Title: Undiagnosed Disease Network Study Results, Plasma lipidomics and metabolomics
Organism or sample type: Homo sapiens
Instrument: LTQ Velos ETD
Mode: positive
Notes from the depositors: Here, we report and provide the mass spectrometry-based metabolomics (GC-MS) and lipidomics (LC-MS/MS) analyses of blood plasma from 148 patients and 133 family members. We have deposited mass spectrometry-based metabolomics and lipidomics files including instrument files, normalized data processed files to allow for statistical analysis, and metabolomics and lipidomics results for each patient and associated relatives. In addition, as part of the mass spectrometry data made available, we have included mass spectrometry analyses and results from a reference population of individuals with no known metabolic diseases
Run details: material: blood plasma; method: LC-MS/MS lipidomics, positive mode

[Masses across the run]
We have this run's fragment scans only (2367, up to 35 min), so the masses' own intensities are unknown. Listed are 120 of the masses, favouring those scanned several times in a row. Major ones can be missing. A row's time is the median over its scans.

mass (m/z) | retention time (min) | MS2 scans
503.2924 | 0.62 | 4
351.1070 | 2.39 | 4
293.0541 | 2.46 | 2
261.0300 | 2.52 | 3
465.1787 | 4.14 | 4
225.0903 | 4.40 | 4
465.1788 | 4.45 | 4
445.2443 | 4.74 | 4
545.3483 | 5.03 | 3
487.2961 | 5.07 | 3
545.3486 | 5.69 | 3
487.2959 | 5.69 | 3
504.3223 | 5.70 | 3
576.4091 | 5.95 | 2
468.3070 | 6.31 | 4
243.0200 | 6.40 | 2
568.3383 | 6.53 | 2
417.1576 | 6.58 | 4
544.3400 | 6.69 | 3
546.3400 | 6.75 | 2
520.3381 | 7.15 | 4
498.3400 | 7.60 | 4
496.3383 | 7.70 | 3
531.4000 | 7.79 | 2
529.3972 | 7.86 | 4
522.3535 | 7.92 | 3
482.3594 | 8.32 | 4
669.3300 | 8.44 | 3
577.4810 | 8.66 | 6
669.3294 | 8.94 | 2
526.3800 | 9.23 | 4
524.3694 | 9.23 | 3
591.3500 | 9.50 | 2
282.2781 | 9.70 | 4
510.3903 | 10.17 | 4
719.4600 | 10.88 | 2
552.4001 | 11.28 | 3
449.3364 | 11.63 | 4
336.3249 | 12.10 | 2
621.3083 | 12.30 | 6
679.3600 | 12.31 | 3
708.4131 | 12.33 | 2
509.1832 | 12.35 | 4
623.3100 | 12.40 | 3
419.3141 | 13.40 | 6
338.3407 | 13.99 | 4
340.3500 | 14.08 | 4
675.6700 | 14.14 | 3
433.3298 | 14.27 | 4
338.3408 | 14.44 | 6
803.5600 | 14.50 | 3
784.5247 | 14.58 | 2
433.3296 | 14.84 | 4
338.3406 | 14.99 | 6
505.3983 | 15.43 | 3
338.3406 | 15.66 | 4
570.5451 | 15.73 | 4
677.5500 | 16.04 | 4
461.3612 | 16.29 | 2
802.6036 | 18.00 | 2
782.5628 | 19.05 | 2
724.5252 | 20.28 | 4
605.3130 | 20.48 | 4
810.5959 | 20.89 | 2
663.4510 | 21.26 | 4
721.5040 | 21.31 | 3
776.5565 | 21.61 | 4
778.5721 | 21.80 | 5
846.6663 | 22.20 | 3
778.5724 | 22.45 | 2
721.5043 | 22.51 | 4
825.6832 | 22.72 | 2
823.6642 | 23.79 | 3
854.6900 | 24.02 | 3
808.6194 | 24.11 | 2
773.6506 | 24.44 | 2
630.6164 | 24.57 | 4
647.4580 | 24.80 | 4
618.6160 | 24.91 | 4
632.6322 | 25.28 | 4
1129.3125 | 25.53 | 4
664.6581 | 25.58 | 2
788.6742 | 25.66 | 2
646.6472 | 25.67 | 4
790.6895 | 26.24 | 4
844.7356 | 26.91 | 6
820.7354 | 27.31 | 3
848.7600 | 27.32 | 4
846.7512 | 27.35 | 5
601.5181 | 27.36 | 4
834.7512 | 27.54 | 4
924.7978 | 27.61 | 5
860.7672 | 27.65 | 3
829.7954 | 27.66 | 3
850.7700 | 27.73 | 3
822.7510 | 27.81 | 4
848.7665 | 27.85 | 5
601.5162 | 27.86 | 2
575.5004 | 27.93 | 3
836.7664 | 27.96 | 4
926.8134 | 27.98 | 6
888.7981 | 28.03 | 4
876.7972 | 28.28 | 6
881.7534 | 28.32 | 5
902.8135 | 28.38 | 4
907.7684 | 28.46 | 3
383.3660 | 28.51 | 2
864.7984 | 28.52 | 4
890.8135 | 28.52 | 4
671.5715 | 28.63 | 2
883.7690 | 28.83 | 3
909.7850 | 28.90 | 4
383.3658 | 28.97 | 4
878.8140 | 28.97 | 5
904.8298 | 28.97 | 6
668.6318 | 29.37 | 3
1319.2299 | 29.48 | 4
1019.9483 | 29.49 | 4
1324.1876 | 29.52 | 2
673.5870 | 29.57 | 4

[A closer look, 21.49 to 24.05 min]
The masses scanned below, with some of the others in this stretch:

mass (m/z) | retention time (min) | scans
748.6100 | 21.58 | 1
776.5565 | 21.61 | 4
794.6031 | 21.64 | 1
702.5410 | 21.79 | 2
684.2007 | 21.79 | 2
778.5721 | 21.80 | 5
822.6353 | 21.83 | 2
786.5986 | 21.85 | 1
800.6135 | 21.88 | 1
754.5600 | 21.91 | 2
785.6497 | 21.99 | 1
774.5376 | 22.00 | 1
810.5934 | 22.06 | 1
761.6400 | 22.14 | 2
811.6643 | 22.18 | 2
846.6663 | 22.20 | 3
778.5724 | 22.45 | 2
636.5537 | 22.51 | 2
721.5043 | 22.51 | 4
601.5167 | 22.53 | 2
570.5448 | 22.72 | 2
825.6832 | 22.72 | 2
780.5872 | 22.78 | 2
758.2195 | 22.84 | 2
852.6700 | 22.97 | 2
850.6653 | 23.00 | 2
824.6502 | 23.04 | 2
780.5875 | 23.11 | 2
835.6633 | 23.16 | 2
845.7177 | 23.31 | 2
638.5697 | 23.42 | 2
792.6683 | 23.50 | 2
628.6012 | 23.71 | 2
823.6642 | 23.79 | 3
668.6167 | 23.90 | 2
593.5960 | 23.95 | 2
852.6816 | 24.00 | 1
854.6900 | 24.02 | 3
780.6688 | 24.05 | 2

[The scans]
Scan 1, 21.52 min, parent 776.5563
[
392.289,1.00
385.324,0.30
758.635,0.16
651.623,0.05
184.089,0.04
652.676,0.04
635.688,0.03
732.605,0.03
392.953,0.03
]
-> The ion is C45H79NO7P+. This scan alone may not settle the call.

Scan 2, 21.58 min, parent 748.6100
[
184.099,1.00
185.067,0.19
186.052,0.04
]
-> Best ion formula, uncertain: C42H85NO7P+. What was isolated is the M+2 isotope of that ion.

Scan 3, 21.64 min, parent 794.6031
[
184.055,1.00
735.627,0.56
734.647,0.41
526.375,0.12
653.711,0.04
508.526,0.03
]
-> Best ion formula, uncertain: C46H85NO7P+. This scan alone may not settle the call. Some main peaks are unassigned, so the spectrum may be mixed.

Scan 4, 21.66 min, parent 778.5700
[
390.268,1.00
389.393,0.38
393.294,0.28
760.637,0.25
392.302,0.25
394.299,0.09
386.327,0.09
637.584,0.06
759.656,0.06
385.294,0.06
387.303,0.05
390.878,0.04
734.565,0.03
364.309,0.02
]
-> The ion is C45H81NO7P+. This scan alone may not settle the call.

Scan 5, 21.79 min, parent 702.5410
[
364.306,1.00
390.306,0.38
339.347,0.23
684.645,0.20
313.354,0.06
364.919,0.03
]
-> The ion is C39H77NO7P+. This scan alone may not settle the call.

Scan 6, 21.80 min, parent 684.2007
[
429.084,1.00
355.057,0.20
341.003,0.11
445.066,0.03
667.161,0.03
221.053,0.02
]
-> Reads as siloxane background ion. This scan alone may not settle the call. Confidence 0.93.

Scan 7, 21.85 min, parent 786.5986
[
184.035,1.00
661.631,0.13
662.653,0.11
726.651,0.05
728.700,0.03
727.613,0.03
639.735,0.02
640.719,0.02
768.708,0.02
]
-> The ion is C44H85NO8P+. This scan alone may not settle the call.

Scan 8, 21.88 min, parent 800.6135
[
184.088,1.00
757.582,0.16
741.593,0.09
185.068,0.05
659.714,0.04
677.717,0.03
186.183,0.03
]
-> Best ion formula, uncertain: C45H87NO8P+.

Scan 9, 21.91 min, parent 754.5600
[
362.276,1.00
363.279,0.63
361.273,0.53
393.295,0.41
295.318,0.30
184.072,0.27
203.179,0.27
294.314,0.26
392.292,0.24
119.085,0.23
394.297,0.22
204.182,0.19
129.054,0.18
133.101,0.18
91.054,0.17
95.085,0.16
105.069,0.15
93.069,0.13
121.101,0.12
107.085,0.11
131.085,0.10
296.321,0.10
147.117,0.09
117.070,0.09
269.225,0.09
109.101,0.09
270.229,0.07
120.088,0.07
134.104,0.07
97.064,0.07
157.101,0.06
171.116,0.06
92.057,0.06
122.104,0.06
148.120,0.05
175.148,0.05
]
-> Small ions: 171.116 C13H15+, 157.101 C12H13+, 147.117 C11H15+, 133.101 C10H13+, 131.085 C10H11+, 129.054 C6H9O3+, 121.101 C9H13+, 119.085 C9H11+, 117.070 C9H9+, 109.101 C8H13+, 107.085 C8H11+, 105.069 C8H9+, 97.064 C6H9O+, 95.085 C7H11+, 93.069 C7H9+, 91.054 C7H7+. Formula: undetermined. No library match.

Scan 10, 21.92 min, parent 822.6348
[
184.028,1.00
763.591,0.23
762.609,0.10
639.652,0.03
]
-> Best ion formula, uncertain: C48H89NO7P+. This scan alone may not settle the call. Confidence 0.89.
Annotated peaks: 184.028 C8H9O3P+•

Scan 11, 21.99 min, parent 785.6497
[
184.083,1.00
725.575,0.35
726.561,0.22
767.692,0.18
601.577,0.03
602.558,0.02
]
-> Likely formula C45H89N2O6P ([M+H]+, ion C45H90N2O6P+). This scan alone may not settle the call. Confidence 0.82.
Annotated peaks: 184.083 C8H12N2O3+•

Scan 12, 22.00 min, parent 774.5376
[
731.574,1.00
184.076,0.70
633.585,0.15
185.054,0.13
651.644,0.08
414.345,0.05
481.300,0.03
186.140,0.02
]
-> Best ion formula, uncertain: C43H78NNaO7P+. This scan alone may not settle the call.

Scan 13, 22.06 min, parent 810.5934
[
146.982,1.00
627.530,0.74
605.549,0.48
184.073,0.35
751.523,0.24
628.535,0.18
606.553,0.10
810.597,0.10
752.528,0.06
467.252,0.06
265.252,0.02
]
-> Best ion formula, uncertain: C44H86NNaO8P+. This scan alone may not settle the call. Confidence 0.90.
Annotated peaks: 146.982 C2H5NaO4P+; 467.252 C23H41NaO6P+; 627.530 C39H72NaO4+; 751.523 C41H77NaO8P+; 810.597 C44H86NNaO8P+ (precursor)

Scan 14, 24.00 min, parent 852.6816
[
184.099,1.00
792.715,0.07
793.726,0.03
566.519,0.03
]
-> Best ion formula, uncertain: C50H95NO7P+. This scan alone may not settle the call.

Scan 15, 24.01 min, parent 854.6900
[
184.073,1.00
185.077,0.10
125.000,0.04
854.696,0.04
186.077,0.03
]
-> Probably PC O-42:4, C50H94NO7P, as [M+H]+. What was isolated is the M+2 isotope of that ion. Confidence 0.74.

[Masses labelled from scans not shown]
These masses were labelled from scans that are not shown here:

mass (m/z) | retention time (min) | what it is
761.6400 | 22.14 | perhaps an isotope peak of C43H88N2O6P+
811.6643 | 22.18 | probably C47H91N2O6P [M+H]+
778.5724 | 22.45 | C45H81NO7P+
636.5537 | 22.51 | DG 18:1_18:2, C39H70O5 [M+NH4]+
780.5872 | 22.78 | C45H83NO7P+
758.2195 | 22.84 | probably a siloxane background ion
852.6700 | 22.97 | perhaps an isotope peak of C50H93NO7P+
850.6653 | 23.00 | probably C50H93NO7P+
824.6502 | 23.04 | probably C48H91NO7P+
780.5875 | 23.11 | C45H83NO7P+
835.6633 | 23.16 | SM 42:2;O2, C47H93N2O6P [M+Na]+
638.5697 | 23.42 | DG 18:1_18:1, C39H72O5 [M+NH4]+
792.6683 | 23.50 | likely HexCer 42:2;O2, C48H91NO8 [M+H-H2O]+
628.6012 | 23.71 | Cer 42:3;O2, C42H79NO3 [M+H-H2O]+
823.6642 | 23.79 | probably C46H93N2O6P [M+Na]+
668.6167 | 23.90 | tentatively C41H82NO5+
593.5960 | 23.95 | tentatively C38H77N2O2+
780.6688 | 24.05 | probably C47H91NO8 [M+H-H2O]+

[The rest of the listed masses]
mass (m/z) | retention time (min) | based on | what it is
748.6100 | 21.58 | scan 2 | perhaps an isotope peak of C42H85NO7P+
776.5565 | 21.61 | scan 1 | probably C45H79NO7P+
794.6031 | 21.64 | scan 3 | tentatively C46H85NO7P+ (the spectrum may be mixed)
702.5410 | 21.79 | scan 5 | probably C39H77NO7P+
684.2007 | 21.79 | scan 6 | probably a siloxane background ion
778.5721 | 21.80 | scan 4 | probably C45H81NO7P+
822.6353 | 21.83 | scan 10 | tentatively C48H89NO7P+
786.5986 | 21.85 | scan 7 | probably C44H85NO8P+
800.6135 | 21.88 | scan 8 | tentatively C45H87NO8P+
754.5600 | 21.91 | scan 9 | no label
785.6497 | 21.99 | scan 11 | probably C45H89N2O6P [M+H]+
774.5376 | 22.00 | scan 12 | tentatively C43H78NNaO7P+
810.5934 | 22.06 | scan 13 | tentatively C44H86NNaO8P+
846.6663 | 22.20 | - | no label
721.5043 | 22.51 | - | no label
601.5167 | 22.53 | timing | probably [M+H-H2O]+ of the molecule that gives 636.5537 (DG 18:1_18:2)
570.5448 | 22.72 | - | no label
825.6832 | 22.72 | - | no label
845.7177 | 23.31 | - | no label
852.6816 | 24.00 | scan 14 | tentatively C50H95NO7P+
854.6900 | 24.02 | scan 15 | perhaps an isotope peak of C50H95NO7P+

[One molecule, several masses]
- At 22.51 min, 2 masses probably come from one molecule, DG 18:1_18:2 (C39H70O5): 636.5537 [M+NH4]+ and 601.5167 [M+H-H2O]+.